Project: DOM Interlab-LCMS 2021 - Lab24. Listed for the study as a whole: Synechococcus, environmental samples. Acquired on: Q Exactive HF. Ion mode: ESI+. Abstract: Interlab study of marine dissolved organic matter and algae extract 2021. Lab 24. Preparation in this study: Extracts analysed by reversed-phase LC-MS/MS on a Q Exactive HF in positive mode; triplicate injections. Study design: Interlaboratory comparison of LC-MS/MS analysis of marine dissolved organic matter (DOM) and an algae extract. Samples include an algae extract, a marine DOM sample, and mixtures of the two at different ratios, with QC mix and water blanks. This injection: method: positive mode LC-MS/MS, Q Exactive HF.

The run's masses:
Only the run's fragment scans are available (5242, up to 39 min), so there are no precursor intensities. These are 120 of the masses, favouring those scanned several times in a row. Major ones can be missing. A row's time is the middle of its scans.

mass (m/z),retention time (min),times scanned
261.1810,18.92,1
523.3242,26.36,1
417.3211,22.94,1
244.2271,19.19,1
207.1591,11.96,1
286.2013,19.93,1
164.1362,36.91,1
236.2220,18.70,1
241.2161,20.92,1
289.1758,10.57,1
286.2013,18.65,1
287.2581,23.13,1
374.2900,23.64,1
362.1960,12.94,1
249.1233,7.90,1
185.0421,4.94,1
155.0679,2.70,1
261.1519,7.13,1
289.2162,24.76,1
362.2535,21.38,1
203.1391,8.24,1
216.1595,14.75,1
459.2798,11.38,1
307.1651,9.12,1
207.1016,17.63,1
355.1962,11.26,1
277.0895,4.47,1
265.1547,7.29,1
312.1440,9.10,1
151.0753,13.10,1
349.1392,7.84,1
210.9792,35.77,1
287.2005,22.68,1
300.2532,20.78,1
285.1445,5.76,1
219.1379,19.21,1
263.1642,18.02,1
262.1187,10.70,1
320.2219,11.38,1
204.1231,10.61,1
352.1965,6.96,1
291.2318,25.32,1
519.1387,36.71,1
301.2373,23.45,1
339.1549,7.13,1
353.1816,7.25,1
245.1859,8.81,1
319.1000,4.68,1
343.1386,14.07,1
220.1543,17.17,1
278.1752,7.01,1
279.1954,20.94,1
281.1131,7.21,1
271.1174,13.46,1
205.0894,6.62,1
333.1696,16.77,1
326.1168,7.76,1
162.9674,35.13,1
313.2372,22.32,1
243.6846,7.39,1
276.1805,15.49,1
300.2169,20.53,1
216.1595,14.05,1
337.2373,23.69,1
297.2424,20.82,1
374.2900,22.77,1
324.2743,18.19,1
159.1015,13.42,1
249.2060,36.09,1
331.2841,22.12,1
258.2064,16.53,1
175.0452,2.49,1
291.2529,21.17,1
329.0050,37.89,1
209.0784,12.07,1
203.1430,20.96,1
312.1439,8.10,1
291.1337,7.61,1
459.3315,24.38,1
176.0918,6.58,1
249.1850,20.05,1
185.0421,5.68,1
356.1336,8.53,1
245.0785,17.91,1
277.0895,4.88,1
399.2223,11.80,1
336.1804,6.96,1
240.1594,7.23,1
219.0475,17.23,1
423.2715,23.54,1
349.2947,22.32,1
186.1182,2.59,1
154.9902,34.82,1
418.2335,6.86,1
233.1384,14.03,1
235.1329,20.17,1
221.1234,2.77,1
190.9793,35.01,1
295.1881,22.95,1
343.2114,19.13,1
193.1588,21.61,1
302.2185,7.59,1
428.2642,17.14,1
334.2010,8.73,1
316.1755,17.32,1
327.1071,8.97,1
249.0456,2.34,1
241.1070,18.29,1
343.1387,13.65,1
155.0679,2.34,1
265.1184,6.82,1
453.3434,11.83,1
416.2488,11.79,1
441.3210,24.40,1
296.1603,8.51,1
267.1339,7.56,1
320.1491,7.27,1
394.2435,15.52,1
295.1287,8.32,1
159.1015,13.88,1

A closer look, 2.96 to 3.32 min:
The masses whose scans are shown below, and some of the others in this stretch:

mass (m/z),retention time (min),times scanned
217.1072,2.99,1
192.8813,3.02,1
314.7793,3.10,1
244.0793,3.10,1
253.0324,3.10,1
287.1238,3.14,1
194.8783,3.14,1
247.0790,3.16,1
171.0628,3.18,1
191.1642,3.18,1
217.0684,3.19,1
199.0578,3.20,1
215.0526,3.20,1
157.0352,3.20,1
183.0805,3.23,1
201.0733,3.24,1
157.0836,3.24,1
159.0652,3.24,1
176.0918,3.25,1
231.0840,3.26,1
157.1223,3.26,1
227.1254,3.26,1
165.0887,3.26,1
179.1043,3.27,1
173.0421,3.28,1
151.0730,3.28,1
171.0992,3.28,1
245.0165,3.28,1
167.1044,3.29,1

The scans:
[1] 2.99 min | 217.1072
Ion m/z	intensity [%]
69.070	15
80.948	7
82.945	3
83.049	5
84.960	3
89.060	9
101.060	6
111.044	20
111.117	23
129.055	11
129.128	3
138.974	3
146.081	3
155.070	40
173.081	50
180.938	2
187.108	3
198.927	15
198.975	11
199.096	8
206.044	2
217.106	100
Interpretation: Fragment formulas: 173.081 C8H13O4+, 155.070 C8H11O3+, 111.117 C8H15+. Ion C10H17O5+, likely [M+H]+ of C10H16O5; structure open. (p = 0.82).
Ranked candidates: Lactone G (AA-DEG), O=C1CCCCC(=O)OCCOCCO1 as [M+H]+ 0.49; bis(2-hydroxyethyl) hexanedioate, O=C(CCCCC(=O)OCCO)OCCO as [M+H-H2O]+ 0.08; something else 0.43

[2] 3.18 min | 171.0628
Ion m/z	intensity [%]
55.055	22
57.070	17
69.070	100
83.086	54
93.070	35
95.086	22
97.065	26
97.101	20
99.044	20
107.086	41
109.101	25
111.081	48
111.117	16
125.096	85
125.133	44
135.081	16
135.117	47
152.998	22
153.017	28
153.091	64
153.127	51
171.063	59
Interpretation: Peaks explained: 97.065 C6H9O+, 69.070 C5H9+. Ion C6H12NaO4+, likely [M+Na]+ of C6H12O4; structure open. Some main peaks are unassigned, so the spectrum may be mixed.

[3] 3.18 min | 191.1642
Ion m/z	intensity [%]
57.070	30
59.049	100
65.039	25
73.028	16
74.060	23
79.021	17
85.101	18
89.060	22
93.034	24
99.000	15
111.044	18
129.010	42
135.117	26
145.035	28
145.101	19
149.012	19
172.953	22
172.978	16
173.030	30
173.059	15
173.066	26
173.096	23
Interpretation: Assigned product ions: 89.060 C4H9O2+, 65.039 C5H5+, 59.049 C3H7O+, 57.070 C4H9+. Best ion formula, uncertain: C10H23O3+.

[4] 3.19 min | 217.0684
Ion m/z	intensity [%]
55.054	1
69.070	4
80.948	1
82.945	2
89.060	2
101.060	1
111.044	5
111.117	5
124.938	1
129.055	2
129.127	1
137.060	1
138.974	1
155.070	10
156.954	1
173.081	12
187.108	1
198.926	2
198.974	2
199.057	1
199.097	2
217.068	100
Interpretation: Best ion formula, uncertain: C7H14NaO6+. This ion alone may not settle the call.

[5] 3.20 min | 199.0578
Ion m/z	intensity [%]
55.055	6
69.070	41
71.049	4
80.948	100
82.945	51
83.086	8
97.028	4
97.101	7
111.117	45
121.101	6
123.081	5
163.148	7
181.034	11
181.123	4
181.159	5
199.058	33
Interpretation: Assigned product ions: 97.028 C5H5O2+, 71.049 C4H7O+, 69.070 C5H9+, 55.055 C4H7+. Best ion formula, uncertain: C7H12NaO5+. Some main peaks are unassigned, so the spectrum may be mixed.

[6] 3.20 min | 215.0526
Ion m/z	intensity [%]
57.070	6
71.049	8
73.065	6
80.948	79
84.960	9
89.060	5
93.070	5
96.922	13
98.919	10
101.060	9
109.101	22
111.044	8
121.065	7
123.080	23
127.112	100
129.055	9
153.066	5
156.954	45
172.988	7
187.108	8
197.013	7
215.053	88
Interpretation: Best ion formula, uncertain: C7H12NaO6+.

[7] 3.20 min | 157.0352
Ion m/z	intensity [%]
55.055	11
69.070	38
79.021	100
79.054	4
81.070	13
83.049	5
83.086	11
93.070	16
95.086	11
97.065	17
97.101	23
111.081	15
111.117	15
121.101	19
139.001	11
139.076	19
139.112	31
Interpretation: Fragment formulas: 79.021 C2H7OS+, 55.055 C4H7+. Best ion formula, uncertain: C4H13O2S2+. Some main peaks are unassigned, so the spectrum may be mixed.

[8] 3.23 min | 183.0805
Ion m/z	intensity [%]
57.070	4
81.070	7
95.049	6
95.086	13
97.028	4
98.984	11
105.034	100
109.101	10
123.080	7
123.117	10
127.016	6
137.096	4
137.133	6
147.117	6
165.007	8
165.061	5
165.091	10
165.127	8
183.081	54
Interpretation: Losses from the precursor: C6H6 to 105.034. [M+H]+ of C13H10O; a weak lead is Benzophenone, O=C(c1ccccc1)c1ccccc1 or something close to it. (p = 0.55).
Ranked candidates for C13H10O [M+H]+: Benzophenone, O=C(c1ccccc1)c1ccccc1 0.25; something else 0.75

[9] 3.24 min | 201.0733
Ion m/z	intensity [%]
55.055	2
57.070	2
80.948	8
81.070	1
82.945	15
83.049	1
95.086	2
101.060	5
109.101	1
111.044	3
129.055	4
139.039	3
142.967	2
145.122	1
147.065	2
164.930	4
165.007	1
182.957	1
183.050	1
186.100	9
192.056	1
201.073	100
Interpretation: Best ion formula, uncertain: C7H14NaO5+.

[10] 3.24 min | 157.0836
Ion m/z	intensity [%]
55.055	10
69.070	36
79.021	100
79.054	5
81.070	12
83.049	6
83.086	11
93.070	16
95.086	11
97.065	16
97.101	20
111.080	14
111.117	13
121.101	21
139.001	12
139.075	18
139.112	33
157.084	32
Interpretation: Peaks explained: 97.065 C6H9O+, 83.086 C6H11+, 83.049 C5H7O+, 81.070 C6H9+, 69.070 C5H9+, 55.055 C4H7+. Ion C6H14NaO3+, likely [M+Na]+ of C6H14O3; structure open. Some main peaks are unassigned, so the spectrum may be mixed.

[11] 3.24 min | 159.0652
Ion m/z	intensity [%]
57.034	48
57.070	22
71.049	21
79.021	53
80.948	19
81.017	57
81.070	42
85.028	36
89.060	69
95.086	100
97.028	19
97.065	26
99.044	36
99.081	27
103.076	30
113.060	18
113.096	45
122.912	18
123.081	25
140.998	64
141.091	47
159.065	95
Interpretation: Losses from the precursor: CH2O2 to 113.060, C2H4O2 to 99.044, C6H6 to 81.017. Peaks explained: 103.076 C5H11O2+, 99.044 C5H7O2+, 89.060 C4H9O2+, 85.028 C4H5O2+, 81.070 C6H9+, 57.034 C3H5O+. Ion C7H11O4+, likely [M+H]+ of C7H10O4; structure open.

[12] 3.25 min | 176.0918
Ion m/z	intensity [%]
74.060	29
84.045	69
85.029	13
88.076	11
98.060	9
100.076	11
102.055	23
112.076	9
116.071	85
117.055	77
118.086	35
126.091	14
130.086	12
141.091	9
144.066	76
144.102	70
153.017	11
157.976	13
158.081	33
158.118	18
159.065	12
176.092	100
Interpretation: Fragment formulas: 144.066 C6H10NO3+, 117.055 C5H9O3+, 116.071 C5H10NO2+. Ion C7H14NO4+, likely [M+H]+ of C7H13NO4; structure open. (p = 0.94) Class: Carboxylic acids and derivatives.

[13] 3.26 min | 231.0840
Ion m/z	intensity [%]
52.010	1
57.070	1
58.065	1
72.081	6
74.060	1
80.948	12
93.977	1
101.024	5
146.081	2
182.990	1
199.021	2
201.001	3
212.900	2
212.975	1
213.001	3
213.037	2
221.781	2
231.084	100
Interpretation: Fragments with one fitting formula: 74.060 C3H8NO+, 72.081 C4H10N+, 58.065 C3H8N+, 57.070 C4H9+.

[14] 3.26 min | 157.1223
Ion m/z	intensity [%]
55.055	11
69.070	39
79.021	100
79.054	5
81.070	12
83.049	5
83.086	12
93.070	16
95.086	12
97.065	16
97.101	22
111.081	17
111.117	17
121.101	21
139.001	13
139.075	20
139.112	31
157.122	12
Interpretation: Losses from the precursor: H2O to 139.112, 2 H2O to 121.101, CH2O2 to 111.117, C2H4O2 to 97.101. Fragment formulas: 139.112 C9H15O+, 121.101 C9H13+, 97.101 C7H13+, 69.070 C5H9+. Ion C9H17O2+, likely [M+H]+ of C9H16O2; structure open. (p = 0.95).
Ranked candidates for C9H16O2 [M+H]+: Delta-nonalactone, CCCCC1CCCC(=O)O1 0.10; something else 0.90

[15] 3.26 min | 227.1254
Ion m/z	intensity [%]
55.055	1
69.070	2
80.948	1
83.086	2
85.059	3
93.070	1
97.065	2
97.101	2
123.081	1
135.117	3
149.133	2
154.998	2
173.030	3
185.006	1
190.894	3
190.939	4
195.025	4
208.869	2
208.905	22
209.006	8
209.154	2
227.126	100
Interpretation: Best ion formula, uncertain: C10H20NaO4+. This scan alone may not settle the call.

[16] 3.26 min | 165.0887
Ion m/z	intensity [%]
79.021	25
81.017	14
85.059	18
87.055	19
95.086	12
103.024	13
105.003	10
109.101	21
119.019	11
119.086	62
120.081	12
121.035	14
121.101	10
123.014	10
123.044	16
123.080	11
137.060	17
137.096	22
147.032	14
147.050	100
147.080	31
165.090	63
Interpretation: Fragments with one fitting formula: 123.080 C8H11O+, 120.081 C8H10N+, 109.101 C8H13+, 95.086 C7H11+.

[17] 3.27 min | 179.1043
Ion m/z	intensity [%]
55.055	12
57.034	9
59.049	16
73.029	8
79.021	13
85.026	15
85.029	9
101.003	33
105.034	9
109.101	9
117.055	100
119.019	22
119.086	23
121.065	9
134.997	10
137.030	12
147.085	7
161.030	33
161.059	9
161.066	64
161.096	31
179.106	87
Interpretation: Fragments with one fitting formula: 121.065 C8H9O+, 117.055 C5H9O3+, 85.029 C4H5O2+, 59.049 C3H7O+, 55.055 C4H7+.

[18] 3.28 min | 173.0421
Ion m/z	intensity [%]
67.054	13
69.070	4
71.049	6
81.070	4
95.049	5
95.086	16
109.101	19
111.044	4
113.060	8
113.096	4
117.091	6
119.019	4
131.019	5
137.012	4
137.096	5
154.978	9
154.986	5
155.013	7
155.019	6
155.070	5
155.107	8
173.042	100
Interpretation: Fragments with one fitting formula: 71.049 C4H7O+.

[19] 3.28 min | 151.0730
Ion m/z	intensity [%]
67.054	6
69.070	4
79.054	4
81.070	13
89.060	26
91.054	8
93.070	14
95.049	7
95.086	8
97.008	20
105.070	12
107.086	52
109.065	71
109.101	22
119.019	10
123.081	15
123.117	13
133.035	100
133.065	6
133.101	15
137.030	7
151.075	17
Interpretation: Peaks explained: 109.065 C7H9O+, 107.086 C8H11+. Ion formula C9H11O2+; adduct and structure open.

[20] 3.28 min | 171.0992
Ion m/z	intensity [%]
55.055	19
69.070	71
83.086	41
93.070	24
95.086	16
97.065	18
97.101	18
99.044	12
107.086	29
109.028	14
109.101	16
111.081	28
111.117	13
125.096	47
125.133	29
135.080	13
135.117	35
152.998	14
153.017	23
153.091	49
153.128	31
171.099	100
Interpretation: Fragments with one fitting formula: 99.044 C5H7O2+, 97.065 C6H9O+.

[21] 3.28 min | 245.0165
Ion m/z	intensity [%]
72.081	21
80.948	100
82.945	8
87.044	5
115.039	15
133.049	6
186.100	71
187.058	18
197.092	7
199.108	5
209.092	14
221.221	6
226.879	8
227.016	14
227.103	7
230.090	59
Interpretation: No confident match or formula.

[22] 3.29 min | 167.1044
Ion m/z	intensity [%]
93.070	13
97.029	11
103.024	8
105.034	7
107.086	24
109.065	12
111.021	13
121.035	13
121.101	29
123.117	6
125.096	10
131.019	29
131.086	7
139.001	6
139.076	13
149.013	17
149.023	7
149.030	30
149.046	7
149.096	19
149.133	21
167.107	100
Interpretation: Assigned ions: 121.101 C9H13+, 107.086 C8H11+. Ion formula C10H15O2+; adduct and structure open. (p = 0.92)

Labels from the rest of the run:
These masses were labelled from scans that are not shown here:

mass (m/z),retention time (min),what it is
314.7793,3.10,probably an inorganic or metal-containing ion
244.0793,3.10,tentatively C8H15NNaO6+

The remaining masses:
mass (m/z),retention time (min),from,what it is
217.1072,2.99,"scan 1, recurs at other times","probably C10H16O5 [M+H]+ (perhaps background, or a peak's tail)"
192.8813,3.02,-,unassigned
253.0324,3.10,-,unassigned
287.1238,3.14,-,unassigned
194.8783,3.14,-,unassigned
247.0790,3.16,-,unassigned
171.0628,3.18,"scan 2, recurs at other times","probably C6H12O4 [M+Na]+ (the spectrum may be mixed) (perhaps background, or a peak's tail)"
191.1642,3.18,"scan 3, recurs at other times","tentatively C10H23O3+ (perhaps background, or a peak's tail)"
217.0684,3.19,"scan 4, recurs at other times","tentatively C7H14NaO6+ (perhaps background, or a peak's tail)"
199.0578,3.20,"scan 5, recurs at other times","tentatively C7H12NaO5+ (the spectrum may be mixed) (perhaps background, or a peak's tail)"
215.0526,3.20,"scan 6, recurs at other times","tentatively C7H12NaO6+ (perhaps background, or a peak's tail)"
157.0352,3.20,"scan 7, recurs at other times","tentatively C4H13O2S2+ (the spectrum may be mixed) (perhaps background, or a peak's tail)"
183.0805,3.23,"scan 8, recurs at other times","tentatively Benzophenone or an isomer, C13H10O [M+H]+, usually a lab contaminant (perhaps background, or a peak's tail)"
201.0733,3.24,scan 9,tentatively C7H14NaO5+
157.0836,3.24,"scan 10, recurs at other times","probably C6H14O3 [M+Na]+ (the spectrum may be mixed) (perhaps background, or a peak's tail)"
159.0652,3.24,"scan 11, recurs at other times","probably C7H10O4 [M+H]+ (perhaps background, or a peak's tail)"
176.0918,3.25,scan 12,probably C7H13NO4 [M+H]+
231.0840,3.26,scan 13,unassigned
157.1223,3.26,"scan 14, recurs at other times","probably C9H16O2 [M+H]+ (perhaps background, or a peak's tail)"
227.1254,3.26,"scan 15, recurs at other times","tentatively C10H20NaO4+ (perhaps background, or a peak's tail)"
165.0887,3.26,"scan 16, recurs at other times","unassigned (perhaps background, or a peak's tail)"
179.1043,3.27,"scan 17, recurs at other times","unassigned (perhaps background, or a peak's tail)"
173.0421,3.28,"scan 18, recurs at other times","unassigned (perhaps background, or a peak's tail)"
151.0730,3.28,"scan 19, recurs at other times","probably C9H11O2+ (perhaps background, or a peak's tail)"
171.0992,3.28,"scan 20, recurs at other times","unassigned (perhaps background, or a peak's tail)"
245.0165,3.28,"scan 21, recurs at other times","unassigned (perhaps background, or a peak's tail)"
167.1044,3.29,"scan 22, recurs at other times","C10H15O2+ (perhaps background, or a peak's tail)"